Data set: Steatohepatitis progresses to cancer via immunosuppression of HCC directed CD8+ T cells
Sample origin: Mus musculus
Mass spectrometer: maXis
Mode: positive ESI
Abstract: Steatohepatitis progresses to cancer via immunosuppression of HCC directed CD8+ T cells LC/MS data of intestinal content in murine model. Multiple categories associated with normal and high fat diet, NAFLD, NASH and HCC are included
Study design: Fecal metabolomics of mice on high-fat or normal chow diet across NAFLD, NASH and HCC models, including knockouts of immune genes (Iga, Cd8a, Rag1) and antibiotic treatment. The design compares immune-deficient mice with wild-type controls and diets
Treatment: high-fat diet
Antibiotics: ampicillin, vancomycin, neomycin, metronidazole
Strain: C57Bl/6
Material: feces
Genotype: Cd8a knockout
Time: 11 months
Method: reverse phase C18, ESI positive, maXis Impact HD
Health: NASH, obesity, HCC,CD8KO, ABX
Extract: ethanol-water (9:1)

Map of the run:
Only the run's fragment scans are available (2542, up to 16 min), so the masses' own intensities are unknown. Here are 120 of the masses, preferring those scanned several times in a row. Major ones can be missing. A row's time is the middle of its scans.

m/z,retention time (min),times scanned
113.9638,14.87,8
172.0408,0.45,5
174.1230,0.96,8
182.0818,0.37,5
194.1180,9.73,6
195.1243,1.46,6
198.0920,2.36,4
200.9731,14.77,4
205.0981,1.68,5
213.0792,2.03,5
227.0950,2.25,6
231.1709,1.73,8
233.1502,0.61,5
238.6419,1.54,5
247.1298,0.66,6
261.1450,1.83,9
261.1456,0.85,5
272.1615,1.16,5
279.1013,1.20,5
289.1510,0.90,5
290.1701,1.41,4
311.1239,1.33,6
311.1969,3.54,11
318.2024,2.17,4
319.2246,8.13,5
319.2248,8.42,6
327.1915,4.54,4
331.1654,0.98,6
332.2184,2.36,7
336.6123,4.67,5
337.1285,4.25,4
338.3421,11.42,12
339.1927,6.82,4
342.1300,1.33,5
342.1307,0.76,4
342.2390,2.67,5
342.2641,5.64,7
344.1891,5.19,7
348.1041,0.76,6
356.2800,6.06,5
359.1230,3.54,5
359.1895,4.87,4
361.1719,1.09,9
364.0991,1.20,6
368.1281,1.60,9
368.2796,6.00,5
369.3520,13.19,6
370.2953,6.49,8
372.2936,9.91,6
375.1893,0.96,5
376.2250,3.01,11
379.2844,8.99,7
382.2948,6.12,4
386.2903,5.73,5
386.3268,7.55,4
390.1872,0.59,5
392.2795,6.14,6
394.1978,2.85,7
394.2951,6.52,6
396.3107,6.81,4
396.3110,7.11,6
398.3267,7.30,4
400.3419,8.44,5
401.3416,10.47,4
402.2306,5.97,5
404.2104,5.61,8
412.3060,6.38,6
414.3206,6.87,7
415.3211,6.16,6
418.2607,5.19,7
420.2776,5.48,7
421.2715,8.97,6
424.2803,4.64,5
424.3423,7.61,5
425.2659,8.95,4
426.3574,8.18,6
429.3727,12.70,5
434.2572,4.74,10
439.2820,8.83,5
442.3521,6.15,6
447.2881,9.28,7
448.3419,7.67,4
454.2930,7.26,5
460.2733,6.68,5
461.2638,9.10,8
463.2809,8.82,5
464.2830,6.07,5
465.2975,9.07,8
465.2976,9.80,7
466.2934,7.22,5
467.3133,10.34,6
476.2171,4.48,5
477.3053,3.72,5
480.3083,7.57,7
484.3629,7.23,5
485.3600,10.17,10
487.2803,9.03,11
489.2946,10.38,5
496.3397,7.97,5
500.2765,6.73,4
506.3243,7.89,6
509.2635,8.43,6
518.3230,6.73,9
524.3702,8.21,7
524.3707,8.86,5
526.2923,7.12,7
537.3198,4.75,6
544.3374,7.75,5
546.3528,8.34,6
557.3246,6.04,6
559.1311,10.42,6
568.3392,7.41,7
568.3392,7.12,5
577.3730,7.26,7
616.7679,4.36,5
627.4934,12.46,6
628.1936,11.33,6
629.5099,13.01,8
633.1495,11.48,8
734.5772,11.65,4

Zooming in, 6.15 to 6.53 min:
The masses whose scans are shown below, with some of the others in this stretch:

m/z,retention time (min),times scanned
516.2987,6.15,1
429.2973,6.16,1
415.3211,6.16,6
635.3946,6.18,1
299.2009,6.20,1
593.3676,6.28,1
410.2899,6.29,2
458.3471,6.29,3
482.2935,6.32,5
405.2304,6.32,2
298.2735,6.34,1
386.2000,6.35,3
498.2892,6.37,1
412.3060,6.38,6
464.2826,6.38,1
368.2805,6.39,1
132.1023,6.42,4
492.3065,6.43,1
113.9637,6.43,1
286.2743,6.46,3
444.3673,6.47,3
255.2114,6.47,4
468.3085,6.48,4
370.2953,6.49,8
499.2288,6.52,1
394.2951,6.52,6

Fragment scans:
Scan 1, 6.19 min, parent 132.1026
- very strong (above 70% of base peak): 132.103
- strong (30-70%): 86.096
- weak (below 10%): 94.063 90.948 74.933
Ion C6H14NO2+, likely [M+H]+ of C6H13NO2; structure open. Likely class: Carboxylic acids and derivatives.
Annotated peaks: 132.103 = C6H14NO2+ (precursor); 86.096 = C5H12N+
Candidates for C6H13NO2 [M+H]+, with the chance of each: Isoleucine, CCC(C)C(N)C(=O)O, p=34%; Leucine, CC(C)CC(N)C(=O)O, p=4%; not listed, p=62%

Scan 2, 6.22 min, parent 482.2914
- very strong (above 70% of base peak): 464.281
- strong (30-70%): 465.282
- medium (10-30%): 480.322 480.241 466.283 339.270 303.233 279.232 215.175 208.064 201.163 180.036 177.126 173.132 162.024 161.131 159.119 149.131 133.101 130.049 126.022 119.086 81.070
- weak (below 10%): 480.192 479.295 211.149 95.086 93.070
Neutral losses: H2O to 464.281. Small ions: 95.086 C7H11+. No confident formula. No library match.

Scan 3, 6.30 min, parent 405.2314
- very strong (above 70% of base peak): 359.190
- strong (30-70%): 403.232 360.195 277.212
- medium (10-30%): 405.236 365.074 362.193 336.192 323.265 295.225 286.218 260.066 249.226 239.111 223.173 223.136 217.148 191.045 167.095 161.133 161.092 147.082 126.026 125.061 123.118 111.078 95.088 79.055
Best ion formula, uncertain: C20H37O6S+. This ion alone may not settle the call.

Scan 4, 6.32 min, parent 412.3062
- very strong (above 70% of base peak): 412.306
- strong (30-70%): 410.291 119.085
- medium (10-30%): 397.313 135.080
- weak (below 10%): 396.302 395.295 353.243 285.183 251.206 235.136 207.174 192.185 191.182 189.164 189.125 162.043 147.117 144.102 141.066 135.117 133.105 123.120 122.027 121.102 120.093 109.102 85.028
Best ion formula, uncertain: C23H42NO5+. This scan alone may not settle the call.

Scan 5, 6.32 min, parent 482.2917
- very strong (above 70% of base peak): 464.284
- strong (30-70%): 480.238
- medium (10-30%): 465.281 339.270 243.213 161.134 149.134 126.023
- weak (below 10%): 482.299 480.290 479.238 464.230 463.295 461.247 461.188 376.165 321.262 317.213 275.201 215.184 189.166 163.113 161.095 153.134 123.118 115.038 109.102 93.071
Neutral losses: H2O to 464.284. Small ions: 149.134 C11H17+, 123.118 C9H15+, 109.102 C8H13+, 93.071 C7H9+. No confident formula. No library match.

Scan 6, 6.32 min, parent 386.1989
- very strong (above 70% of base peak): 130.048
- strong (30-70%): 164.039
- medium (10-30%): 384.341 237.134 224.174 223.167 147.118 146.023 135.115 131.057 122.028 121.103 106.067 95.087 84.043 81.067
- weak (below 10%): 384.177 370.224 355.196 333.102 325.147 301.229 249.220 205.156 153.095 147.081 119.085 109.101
Best ion formula, uncertain: C19H32NO5S+. This scan alone may not settle the call.
Annotated peaks: 325.147 = C17H25O4S+; 249.220 = C17H29O+; 223.167 = C14H23O2+; 205.156 = C14H21O+; 164.039 = C5H10NO3S+; 147.118 = C11H15+; 147.081 = C10H11O+; 122.028 = C3H8NO2S+; 119.085 = C9H11+; 109.101 = C8H13+; 106.067 = C4H12NS+; 95.087 = C7H11+; 84.043 = C4H6NO+

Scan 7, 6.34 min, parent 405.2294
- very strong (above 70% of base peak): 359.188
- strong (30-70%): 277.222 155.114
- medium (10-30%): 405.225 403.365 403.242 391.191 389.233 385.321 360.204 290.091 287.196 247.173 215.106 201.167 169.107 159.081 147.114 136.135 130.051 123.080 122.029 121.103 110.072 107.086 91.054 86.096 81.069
Neutral losses: C2H6O to 359.188. Small ions: 107.086 C8H11+, 86.096 C5H12N+. No confident formula. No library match.

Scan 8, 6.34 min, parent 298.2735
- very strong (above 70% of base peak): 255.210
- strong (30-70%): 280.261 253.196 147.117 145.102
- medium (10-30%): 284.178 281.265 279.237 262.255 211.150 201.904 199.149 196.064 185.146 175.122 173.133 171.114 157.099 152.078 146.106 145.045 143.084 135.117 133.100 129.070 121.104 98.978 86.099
Best ion formula, uncertain: C18H36NO2+. Much of the strong signal is not assigned to this ion.

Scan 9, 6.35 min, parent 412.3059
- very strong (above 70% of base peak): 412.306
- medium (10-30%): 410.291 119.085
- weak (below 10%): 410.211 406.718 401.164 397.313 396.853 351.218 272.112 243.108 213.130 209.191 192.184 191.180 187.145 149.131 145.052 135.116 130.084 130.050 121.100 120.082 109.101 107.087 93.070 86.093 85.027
Best ion formula, uncertain: C23H42NO5+. This scan alone may not settle the call.
Annotated peaks: 412.306 = C23H42NO5+ (precursor); 209.191 = C14H25O+; 191.180 = C14H23+; 149.131 = C11H17+; 135.116 = C10H15+; 130.050 = C5H8NO3+; 121.100 = C9H13+; 120.082 = C8H10N+; 119.085 = C9H11+; 109.101 = C8H13+; 107.087 = C8H11+; 93.070 = C7H9+; 85.027 = C4H5O2+

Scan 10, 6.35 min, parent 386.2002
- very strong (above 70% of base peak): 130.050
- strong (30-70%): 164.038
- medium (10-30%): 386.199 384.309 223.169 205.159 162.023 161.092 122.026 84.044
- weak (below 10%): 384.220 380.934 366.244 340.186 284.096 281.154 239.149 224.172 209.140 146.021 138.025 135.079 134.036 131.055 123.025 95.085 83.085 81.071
Best ion formula, uncertain: C19H32NO5S+.
Annotated peaks: 386.199 = C19H32NO5S+ (precursor); 284.096 = C13H18NO4S+; 281.154 = C19H21O2+; 239.149 = C14H23OS+; 223.169 = C14H23O2+; 209.140 = C9H21O5+; 205.159 = C14H21O+; 164.038 = C5H10NO3S+; 162.023 = C5H8NO3S+; 135.079 = C9H11O+; 130.050 = C5H8NO3+; 123.025 = C7H7S+; 122.026 = C3H8NO2S+; 95.085 = C7H11+; 84.044 = C4H6NO+; 83.085 = C6H11+; 81.071 = C6H9+

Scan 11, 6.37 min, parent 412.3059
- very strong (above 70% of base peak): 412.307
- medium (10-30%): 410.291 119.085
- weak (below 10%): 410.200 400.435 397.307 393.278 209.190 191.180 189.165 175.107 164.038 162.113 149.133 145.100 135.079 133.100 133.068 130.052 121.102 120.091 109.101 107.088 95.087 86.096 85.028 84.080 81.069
Best ion formula, uncertain: C23H42NO5+.

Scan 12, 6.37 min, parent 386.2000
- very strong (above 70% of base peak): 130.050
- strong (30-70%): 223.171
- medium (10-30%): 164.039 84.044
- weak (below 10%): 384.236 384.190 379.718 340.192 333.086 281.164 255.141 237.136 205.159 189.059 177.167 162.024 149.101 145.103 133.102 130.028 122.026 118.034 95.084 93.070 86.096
Ion C19H32NO5S+, likely [M+H]+ of C19H31NO5S; structure open. Likely class: Carboxylic acids and derivatives.
Annotated peaks: 340.192 = C18H30NO3S+; 255.141 = C14H23O2S+; 223.171 = C14H23O2+; 205.159 = C14H21O+; 189.059 = C8H13O3S+; 164.039 = C5H10NO3S+; 149.101 = C7H17OS+; 145.103 = C11H13+; 133.102 = C10H13+; 130.050 = C5H8NO3+; 122.026 = C3H8NO2S+; 95.084 = C7H11+; 93.070 = C7H9+; 86.096 = C5H12N+; 84.044 = C4H6NO+

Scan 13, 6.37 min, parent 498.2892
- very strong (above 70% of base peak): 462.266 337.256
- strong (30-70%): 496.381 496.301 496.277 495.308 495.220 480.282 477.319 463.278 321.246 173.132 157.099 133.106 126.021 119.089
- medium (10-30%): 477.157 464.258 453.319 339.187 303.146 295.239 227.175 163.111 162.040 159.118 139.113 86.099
Best ion formula, uncertain: C26H44NO6S+. Likely class: Steroids and steroid derivatives.
Annotated peaks: 480.282 = C26H42NO5S+; 462.266 = C26H40NO4S+; 321.246 = C17H37O3S+; 295.239 = C22H31+; 173.132 = C13H17+; 163.111 = C11H15O+; 162.040 = C5H8NO5+; 159.118 = C12H15+; 139.113 = C9H15O+; 126.021 = C2H8NO3S+; 119.089 = C6H15S+

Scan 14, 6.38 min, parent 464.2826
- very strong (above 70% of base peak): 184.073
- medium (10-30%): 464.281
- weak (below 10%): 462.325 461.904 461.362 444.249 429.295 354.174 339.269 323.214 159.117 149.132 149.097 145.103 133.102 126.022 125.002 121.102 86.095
Small ions: 159.117 C12H15+, 121.102 C9H13+, 86.095 C5H12N+. No confident formula. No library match.

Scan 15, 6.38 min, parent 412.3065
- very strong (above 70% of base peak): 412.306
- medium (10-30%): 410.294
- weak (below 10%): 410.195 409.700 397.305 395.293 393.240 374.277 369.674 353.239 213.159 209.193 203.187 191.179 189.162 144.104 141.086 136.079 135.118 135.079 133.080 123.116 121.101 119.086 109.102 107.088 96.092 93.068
Best ion formula, uncertain: C23H42NO5+.

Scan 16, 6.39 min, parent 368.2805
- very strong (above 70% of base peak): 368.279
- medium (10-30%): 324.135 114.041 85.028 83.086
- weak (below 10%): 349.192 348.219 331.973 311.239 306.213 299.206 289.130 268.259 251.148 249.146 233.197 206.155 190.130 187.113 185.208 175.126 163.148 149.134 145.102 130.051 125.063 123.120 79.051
Best ion formula, uncertain: C21H38NO4+.

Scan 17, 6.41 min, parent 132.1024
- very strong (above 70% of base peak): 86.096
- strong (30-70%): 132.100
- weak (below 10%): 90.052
Ion C6H14NO2+, likely [M+H]+ of C6H13NO2; structure open. Likely class: Carboxylic acids and derivatives.
Annotated peaks: 86.096 = C5H12N+
Candidates for C6H13NO2 [M+H]+, with the chance of each: Isoleucine, CCC(C)C(N)C(=O)O, p=21%; Leucine, CC(C)CC(N)C(=O)O, p=5%; not listed, p=74%

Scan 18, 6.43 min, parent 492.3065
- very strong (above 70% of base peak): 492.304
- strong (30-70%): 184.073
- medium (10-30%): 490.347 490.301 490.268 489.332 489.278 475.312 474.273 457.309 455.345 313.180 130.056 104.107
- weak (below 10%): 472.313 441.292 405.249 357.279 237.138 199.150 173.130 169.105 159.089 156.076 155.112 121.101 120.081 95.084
Level 3: LPC 16:2 | C24H46NO7P | [M+H]+.
Annotated peaks: 492.304 = C24H47NO7P+ (precursor); 199.150 = C15H19+; 184.073 = C5H15NO4P+; 121.101 = C9H13+; 120.081 = C8H10N+; 104.107 = C5H14NO+; 95.084 = C7H11+

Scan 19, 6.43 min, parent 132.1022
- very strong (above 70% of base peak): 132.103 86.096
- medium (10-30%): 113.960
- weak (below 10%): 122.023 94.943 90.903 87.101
[M+H]+ of C6H13NO2; a weak lead is Leucine, CC(C)CC(N)C(=O)O or something close to it. Likely class: Carboxylic acids and derivatives.
Annotated peaks: 132.103 = C6H14NO2+ (precursor); 86.096 = C5H12N+

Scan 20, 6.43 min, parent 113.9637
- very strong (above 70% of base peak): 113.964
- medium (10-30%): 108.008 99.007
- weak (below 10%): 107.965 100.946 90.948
Probably not a sample metabolite as such: iron adduct ion, FeC2H4NO+. This scan alone may not settle the call.

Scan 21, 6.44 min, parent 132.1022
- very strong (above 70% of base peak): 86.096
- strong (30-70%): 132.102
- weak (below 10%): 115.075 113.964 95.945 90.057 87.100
Ion C6H14NO2+, likely [M+H]+ of C6H13NO2; structure open. Likely class: Carboxylic acids and derivatives.
Annotated peaks: 132.102 = C6H14NO2+ (precursor); 115.075 = C6H11O2+; 86.096 = C5H12N+
Candidates for C6H13NO2 [M+H]+, with the chance of each: Leucine, CC(C)CC(N)C(=O)O, p=49%; 2-(propylamino)propanoic acid, CCCNC(C)C(=O)O, p=4%; 2-(propan-2-ylamino)propanoic acid, CC(C)NC(C)C(=O)O, p=4%; not listed, p=43%

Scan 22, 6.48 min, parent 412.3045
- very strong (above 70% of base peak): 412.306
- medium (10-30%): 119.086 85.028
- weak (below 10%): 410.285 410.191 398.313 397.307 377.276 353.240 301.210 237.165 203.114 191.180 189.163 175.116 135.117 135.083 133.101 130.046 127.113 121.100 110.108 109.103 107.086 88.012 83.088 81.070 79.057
Best ion formula, uncertain: C23H42NO5+.
Annotated peaks: 412.306 = C23H42NO5+ (precursor); 191.180 = C14H23+; 189.163 = C14H21+; 135.117 = C10H15+; 133.101 = C10H13+; 127.113 = C8H15O+; 121.100 = C9H13+; 119.086 = C9H11+; 109.103 = C8H13+; 107.086 = C8H11+; 85.028 = C4H5O2+; 81.070 = C6H9+

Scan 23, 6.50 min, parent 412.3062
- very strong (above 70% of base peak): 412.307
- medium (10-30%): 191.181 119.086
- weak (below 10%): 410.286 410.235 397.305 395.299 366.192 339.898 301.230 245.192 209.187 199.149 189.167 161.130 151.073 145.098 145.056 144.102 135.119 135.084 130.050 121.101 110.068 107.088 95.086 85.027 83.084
Best ion formula, uncertain: C23H42NO5+.

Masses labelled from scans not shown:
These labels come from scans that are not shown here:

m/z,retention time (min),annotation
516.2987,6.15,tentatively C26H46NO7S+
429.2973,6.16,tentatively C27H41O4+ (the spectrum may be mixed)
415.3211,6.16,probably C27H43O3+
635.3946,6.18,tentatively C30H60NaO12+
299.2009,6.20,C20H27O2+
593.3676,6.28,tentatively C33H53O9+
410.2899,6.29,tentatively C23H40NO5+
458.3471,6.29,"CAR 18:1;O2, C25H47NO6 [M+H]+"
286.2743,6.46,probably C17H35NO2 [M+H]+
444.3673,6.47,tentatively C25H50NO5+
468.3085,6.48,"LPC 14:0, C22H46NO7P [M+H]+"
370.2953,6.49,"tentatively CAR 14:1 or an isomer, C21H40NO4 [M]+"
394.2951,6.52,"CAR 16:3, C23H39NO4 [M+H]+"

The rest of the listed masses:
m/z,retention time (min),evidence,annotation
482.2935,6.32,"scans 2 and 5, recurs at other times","unknown (perhaps background, or a peak's tail)"
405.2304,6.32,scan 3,tentatively C20H37O6S+
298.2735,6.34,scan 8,tentatively C18H36NO2+ (the spectrum may be mixed)
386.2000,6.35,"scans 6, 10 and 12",probably C19H31NO5S [M+H]+
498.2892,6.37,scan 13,tentatively C26H44NO6S+
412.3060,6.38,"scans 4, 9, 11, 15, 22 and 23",tentatively C23H42NO5+
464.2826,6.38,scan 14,unknown
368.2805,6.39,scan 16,tentatively C21H38NO4+
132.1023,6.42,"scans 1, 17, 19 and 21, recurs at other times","tentatively Leucine or an isomer, C6H13NO2 [M+H]+ (perhaps background, or a peak's tail)"
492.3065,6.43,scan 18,"LPC 16:2, C24H46NO7P [M+H]+"
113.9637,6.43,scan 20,probably an iron adduct ion
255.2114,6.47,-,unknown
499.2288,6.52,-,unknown